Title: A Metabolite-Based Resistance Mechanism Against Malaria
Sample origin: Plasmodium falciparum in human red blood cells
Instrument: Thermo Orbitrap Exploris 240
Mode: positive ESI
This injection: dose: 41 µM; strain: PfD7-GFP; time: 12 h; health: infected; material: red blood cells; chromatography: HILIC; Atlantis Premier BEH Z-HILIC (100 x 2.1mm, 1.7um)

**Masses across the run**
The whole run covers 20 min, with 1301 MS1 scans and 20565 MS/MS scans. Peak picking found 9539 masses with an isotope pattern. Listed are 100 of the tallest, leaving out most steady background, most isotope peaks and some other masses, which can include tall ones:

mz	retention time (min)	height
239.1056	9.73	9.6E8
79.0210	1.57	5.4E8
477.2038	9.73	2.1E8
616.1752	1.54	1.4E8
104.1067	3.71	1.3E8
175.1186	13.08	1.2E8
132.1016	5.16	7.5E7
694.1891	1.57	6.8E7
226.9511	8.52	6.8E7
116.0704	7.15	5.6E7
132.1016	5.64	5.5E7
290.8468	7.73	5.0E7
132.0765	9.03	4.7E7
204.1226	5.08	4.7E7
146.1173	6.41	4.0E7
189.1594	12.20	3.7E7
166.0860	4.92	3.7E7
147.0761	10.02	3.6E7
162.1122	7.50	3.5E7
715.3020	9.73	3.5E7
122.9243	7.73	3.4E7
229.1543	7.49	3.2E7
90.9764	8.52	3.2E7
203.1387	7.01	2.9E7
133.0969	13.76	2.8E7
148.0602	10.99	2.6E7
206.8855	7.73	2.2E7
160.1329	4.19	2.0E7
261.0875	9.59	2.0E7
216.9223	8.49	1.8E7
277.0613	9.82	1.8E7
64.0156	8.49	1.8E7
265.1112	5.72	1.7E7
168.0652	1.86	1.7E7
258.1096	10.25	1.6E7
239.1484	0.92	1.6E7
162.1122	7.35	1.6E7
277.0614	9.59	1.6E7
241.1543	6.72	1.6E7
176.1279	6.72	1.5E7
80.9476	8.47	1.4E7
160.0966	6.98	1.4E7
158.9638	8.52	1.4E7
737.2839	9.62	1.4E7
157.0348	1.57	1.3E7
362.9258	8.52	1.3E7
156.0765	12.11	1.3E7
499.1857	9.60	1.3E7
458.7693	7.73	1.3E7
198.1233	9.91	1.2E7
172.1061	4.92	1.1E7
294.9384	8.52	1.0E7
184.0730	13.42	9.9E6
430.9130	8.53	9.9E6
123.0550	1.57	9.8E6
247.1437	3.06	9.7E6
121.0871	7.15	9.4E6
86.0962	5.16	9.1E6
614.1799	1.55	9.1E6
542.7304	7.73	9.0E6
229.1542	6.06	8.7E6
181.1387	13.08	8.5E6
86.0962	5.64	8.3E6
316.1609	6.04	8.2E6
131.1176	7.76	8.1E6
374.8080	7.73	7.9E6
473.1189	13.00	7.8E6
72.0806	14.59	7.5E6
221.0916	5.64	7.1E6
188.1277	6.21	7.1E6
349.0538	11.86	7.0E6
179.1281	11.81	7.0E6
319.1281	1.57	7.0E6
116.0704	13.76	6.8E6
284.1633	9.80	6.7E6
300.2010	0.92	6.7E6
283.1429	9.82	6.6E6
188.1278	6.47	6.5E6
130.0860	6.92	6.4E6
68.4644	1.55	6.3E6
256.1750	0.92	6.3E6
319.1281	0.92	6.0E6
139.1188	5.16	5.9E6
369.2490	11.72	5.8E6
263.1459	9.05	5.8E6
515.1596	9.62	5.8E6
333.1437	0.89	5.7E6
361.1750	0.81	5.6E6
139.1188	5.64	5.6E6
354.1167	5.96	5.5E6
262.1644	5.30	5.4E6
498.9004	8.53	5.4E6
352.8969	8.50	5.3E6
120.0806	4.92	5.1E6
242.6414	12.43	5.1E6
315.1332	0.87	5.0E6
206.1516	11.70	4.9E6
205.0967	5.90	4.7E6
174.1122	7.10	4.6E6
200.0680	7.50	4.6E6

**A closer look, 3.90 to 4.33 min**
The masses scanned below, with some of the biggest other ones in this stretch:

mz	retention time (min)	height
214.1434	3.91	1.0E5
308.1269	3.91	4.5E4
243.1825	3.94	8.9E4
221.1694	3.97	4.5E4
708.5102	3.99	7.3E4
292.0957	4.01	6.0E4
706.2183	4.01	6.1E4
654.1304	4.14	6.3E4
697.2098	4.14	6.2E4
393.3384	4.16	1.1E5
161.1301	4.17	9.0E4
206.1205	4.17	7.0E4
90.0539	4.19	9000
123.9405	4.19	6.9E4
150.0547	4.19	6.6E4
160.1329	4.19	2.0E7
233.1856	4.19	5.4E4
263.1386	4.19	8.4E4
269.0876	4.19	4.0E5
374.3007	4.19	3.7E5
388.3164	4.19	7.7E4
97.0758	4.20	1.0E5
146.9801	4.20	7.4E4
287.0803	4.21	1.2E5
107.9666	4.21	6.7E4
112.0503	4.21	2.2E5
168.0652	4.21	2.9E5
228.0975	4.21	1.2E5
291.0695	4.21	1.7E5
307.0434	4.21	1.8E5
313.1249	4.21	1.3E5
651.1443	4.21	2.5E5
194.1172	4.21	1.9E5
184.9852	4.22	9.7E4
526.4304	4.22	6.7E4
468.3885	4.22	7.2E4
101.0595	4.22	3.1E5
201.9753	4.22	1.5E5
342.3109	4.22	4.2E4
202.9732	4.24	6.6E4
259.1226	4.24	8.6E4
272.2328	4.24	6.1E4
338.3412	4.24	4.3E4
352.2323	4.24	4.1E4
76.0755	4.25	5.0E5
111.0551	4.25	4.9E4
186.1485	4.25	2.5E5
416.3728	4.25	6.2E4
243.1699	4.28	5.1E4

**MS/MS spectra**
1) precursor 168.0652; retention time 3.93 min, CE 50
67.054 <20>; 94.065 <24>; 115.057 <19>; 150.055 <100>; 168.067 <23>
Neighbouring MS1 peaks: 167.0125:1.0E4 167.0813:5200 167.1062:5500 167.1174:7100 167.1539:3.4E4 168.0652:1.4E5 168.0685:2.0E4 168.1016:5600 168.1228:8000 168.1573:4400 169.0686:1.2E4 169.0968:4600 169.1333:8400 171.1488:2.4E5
Ion C8H10NO3+, likely [M+H]+ of C8H9NO3; structure open. Confidence 1.00.
Possible structures for C8H9NO3 [M+H]+ (probability): Pyridoxal, Cc1ncc(CO)c(C=O)c1O (0.15); 4,6-dimethyl-2-oxo-1H-pyridine-3-carboxylic acid, Cc1cc(C)c(C(=O)O)c(=O)[nH]1 (0.13); none of these (0.72)
Annotated peaks: 67.054 = C5H7+; 94.065 = C6H8N+; 150.055 = C8H8NO2+; 168.067 = C8H10NO3+ precursor

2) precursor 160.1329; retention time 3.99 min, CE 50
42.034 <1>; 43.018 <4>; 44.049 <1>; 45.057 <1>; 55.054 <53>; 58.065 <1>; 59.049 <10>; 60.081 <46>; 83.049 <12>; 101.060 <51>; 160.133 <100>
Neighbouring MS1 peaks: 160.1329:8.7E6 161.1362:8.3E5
Ion formula C8H18NO2+; adduct and structure open. Confidence 1.00.
Annotated peaks: 43.018 = C2H3O+; 55.054 = C4H7+; 59.049 = C3H7O+; 60.081 = C3H10N+; 83.049 = C5H7O+; 101.060 = C5H9O2+; 160.133 = C8H18NO2+ precursor

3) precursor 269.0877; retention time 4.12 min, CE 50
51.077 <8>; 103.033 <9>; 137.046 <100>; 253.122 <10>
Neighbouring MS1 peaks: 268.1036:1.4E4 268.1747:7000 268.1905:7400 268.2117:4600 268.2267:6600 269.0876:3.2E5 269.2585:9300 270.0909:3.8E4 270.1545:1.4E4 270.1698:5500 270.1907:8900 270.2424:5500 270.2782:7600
Ion formula C10H13N4O5+; adduct and structure open. Confidence 0.95.
Possible structures for C10H12N4O5 [M+H]+ (probability): Inosine, O=c1nc[nH]c2c1ncn2C1OC(CO)C(O)C1O (0.37); Allopurinol riboside, OCC1OC(n2ncc3c(O)ncnc32)C(O)C1O (0.07); none of these (0.56)
Annotated peaks: 137.046 = C5H5N4O+

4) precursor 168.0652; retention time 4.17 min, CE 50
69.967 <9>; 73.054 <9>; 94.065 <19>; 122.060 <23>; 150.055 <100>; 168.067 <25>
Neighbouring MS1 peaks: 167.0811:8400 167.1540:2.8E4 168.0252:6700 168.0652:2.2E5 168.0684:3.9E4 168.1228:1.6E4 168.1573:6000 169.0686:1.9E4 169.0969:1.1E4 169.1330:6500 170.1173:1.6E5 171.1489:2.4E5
Ion C8H10NO3+, likely [M+H]+ of C8H9NO3; structure open. Confidence 0.99. Likely class: Pyridines and derivatives.
Possible structures for C8H9NO3 [M+H]+ (probability): Pyridoxal, Cc1ncc(CO)c(C=O)c1O (0.15); none of these (0.85)
Annotated peaks: 94.065 = C6H8N+; 122.060 = C7H8NO+; 150.055 = C8H8NO2+; 168.067 = C8H10NO3+ precursor

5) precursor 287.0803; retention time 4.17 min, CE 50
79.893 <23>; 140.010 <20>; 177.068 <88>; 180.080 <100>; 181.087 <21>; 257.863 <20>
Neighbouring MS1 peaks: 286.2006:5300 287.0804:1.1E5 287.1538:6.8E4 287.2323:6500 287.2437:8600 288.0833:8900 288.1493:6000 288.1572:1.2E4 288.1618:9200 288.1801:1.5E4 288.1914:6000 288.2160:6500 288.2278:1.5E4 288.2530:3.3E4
Tentative composition C9H21O6P2+. A better scan would help confirm this. Some main peaks are unassigned, so the spectrum may be mixed.

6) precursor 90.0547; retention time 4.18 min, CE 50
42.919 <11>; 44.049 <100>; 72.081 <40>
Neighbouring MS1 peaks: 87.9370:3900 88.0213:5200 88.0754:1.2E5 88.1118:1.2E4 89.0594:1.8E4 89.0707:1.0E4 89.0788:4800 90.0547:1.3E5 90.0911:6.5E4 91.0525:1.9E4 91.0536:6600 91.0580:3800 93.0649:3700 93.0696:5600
Ion C3H8NO2+, likely [M+H]+ of C3H7NO2; structure open. Confidence 0.76.
Possible structures for C3H7NO2 [M+H]+ (probability): Alanine, CC(N)C(=O)O (0.14); none of these (0.86)
Annotated peaks: 44.049 = C2H6N+

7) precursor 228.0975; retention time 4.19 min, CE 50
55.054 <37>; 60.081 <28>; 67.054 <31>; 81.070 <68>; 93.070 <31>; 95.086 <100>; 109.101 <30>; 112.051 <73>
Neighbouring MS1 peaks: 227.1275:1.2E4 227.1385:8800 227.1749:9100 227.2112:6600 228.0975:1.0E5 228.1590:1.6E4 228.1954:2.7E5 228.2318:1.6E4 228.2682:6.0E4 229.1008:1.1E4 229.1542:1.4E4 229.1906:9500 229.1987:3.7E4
[M+H]+ of C9H13N3O4; best candidate, uncertain: Deoxycytidine, N=c1ccn(C2CC(O)C(CO)O2)c(O)n1. Confidence 0.64. The spectrum may be mixed.
Possible structures for C9H13N3O4 [M+H]+ (probability): Deoxycytidine, N=c1ccn(C2CC(O)C(CO)O2)c(O)n1 (0.64); none of these (0.36)
Annotated peaks: 55.054 = C4H7+; 60.081 = C3H10N+; 67.054 = C5H7+; 81.070 = C6H9+; 93.070 = C7H9+; 95.086 = C7H11+; 109.101 = C8H13+; 112.051 = C4H6N3O+

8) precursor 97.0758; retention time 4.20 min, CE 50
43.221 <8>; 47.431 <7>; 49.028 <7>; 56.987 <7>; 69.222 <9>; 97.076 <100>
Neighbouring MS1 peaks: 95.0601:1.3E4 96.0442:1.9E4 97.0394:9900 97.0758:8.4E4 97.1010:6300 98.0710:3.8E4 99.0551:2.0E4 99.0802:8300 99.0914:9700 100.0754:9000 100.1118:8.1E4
Ion formula C5H9N2+; adduct and structure open. A better scan would help confirm this.

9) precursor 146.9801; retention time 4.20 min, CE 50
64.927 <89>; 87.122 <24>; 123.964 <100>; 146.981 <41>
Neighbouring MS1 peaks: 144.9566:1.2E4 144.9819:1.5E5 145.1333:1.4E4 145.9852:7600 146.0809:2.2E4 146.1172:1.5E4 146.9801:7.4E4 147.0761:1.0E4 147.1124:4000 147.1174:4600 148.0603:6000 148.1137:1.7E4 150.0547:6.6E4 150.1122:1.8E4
Reads as inorganic or metal-containing ion. A better scan would help confirm this. Confidence 0.78.

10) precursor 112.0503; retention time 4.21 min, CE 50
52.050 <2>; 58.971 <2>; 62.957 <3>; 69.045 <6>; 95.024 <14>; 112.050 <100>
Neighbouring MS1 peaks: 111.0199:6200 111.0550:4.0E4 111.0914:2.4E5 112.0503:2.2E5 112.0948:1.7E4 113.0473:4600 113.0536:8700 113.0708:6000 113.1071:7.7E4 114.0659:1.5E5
Ion formula C4H6N3O+; adduct and structure open. May be an in-source fragment. Confidence 1.00.
Annotated peaks: 69.045 = C3H5N2+; 95.024 = C4H3N2O+; 112.050 = C4H6N3O+ precursor

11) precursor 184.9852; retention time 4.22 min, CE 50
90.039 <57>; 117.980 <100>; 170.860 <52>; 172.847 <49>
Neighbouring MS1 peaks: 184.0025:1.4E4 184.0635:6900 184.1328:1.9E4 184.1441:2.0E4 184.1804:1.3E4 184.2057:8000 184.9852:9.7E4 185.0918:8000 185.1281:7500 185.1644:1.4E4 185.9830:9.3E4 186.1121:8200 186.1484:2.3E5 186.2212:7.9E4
Reads as inorganic or metal-containing ion. Confidence 0.65.

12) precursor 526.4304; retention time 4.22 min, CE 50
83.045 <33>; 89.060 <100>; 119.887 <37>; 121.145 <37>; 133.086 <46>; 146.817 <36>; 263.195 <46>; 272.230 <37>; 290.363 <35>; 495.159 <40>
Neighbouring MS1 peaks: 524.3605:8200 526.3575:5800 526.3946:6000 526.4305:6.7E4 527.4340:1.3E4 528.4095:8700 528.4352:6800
Tentative composition C27H60NO8+. A better scan would help confirm this. Some main peaks are unassigned, so the spectrum may be mixed.

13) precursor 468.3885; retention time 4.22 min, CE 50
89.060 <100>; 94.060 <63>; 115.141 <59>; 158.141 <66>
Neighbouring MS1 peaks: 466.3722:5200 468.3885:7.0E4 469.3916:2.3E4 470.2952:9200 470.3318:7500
Ion formula C24H54NO7+; adduct and structure open. A better scan would help confirm this. Some main peaks are unassigned, so the spectrum may be mixed.

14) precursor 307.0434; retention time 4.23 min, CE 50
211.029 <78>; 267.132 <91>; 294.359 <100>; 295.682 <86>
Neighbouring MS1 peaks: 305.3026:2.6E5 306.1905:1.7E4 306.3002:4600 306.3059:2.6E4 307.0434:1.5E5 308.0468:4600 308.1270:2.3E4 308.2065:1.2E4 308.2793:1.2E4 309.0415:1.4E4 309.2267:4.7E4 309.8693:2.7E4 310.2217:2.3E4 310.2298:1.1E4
Comes out with scan 3, and the two masses fit one molecule, C10H12N4O5, as [M+H]+ there and [M+K]+ here. The ion is then C10H12KN4O5+.

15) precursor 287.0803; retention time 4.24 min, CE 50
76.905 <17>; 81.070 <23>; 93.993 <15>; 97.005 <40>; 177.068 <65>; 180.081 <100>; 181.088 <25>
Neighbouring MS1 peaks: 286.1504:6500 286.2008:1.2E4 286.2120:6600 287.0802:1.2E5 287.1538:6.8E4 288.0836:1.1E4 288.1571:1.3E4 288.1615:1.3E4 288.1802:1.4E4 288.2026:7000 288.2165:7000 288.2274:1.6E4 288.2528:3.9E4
Tentative composition C9H21O6P2+. A better scan would help confirm this. Some main peaks are unassigned, so the spectrum may be mixed.

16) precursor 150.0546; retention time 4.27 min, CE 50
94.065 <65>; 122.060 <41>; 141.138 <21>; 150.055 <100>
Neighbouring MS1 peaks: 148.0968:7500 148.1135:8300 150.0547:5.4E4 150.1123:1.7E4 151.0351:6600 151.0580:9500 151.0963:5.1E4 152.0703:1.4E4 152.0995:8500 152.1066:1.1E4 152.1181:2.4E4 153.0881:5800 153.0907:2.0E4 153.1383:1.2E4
This mass peaks at the same time as that of scan 1, and the two masses fit one molecule, C8H9NO3, as [M+H]+ there and [M+H-H2O]+ here. That would make the ion C8H8NO2+.
Annotated peaks: 94.065 = C6H8N+; 122.060 = C7H8NO+; 150.055 = C8H8NO2+ precursor

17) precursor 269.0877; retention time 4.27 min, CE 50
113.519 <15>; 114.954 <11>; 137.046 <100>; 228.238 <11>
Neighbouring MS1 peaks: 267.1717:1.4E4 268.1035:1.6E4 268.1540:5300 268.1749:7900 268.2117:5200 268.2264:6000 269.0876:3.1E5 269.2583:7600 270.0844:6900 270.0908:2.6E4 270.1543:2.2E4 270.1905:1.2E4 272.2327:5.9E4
Ion C10H13N4O5+, likely [M+H]+ of C10H12N4O5; structure open. Confidence 0.76.
Possible structures for C10H12N4O5 [M+H]+ (probability): Inosine, O=c1nc[nH]c2c1ncn2C1OC(CO)C(O)C1O (0.37); Allopurinol riboside, OCC1OC(n2ncc3c(O)ncnc32)C(O)C1O (0.08); O=c1ncn(C2OC(CO)C(O)C2O)c2nc[nH]c12 (0.03); none of these (0.52)
Annotated peaks: 137.046 = C5H5N4O+

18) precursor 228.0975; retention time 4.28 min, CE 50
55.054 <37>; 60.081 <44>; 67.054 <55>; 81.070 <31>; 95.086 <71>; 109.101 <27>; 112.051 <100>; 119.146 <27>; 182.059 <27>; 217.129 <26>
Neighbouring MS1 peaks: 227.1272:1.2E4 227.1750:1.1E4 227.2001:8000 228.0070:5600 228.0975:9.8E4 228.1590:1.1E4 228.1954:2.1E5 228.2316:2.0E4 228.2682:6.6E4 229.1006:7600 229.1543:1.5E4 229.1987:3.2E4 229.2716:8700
[M+H]+ of C9H13N3O4; best candidate, uncertain: Deoxycytidine, N=c1ccn(C2CC(O)C(CO)O2)c(O)n1. Confidence 0.63. The spectrum may be mixed.
Possible structures for C9H13N3O4 [M+H]+ (probability): Deoxycytidine, N=c1ccn(C2CC(O)C(CO)O2)c(O)n1 (0.63); none of these (0.37)
Annotated peaks: 55.054 = C4H7+; 60.081 = C3H10N+; 67.054 = C5H7+; 81.070 = C6H9+; 95.086 = C7H11+; 109.101 = C8H13+; 112.051 = C4H6N3O+

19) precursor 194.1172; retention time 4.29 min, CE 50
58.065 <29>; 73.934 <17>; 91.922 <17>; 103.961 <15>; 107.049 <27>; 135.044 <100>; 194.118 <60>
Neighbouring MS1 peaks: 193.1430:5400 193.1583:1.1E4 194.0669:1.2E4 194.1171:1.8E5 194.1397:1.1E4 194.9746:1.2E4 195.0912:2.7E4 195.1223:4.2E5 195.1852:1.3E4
Mass differences fit C3H9N to 135.044. Small ions: 107.049 C7H7O+, 58.065 C3H8N+.

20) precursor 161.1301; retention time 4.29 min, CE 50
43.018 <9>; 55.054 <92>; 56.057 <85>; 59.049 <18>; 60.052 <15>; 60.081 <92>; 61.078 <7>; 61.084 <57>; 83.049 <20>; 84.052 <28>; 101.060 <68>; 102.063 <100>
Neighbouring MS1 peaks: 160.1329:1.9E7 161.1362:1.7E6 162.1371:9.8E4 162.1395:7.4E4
Small ions: 101.060 C5H9O2+, 60.081 C3H10N+, 59.049 C3H7O+, 55.054 C4H7+, 43.018 C2H3O+. The spectrum may be mixed.

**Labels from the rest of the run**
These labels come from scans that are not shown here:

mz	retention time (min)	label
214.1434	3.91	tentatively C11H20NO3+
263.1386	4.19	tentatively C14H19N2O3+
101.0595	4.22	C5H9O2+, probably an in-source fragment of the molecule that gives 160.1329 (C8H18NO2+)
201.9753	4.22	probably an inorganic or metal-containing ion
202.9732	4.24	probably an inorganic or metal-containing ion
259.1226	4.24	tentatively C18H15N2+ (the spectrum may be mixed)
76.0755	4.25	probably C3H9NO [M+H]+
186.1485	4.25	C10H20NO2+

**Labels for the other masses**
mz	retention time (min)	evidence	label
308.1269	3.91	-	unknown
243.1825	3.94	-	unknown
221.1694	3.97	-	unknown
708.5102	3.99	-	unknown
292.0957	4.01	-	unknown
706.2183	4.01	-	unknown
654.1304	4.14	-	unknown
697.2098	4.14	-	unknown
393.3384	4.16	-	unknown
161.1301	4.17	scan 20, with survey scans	probably an isotope peak of 160.1329
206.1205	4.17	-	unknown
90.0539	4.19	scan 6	probably C3H7NO2 [M+H]+
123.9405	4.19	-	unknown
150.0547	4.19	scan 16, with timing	probably [M+H-H2O]+ of the molecule that gives 168.0652 (C8H9NO3)
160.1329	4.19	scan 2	C8H18NO2+
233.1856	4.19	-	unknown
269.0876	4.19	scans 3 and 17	probably C10H12N4O5 [M+H]+
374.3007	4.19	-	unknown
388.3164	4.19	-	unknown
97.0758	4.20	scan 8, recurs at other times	probably C5H9N2+ (perhaps background, or a peak's tail)
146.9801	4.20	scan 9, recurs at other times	probably an inorganic or metal-containing ion (perhaps background, or a peak's tail)
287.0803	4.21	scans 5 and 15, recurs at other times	tentatively C9H21O6P2+ (the spectrum may be mixed) (perhaps background, or a peak's tail)
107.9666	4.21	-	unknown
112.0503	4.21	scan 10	C4H6N3O+
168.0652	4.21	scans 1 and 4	probably C8H9NO3 [M+H]+
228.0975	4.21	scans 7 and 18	tentatively Deoxycytidine, C9H13N3O4 [M+H]+ (the spectrum may be mixed)
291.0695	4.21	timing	probably [M+Na]+ of the molecule that gives 269.0876 (C10H12N4O5)
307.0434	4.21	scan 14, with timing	probably [M+K]+ of the molecule that gives 269.0876 (C10H12N4O5)
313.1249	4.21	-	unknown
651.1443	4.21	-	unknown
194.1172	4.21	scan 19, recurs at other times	unknown (perhaps background, or a peak's tail)
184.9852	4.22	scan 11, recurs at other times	probably an inorganic or metal-containing ion (perhaps background, or a peak's tail)
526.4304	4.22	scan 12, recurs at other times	tentatively C27H60NO8+ (the spectrum may be mixed) (perhaps background, or a peak's tail)
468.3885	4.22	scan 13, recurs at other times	probably C24H54NO7+ (the spectrum may be mixed) (perhaps background, or a peak's tail)
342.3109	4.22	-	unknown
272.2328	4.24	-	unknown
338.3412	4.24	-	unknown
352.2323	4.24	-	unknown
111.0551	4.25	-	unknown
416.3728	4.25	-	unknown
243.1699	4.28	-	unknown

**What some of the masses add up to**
- At 4.19 min, 3 masses probably come from one molecule, C10H12N4O5: 269.0876 [M+H]+, 291.0695 [M+Na]+ and 307.0434 [M+K]+.
- At 4.21 min, 2 masses probably come from one molecule, C8H9NO3: 168.0652 [M+H]+ and 150.0547 [M+H-H2O]+.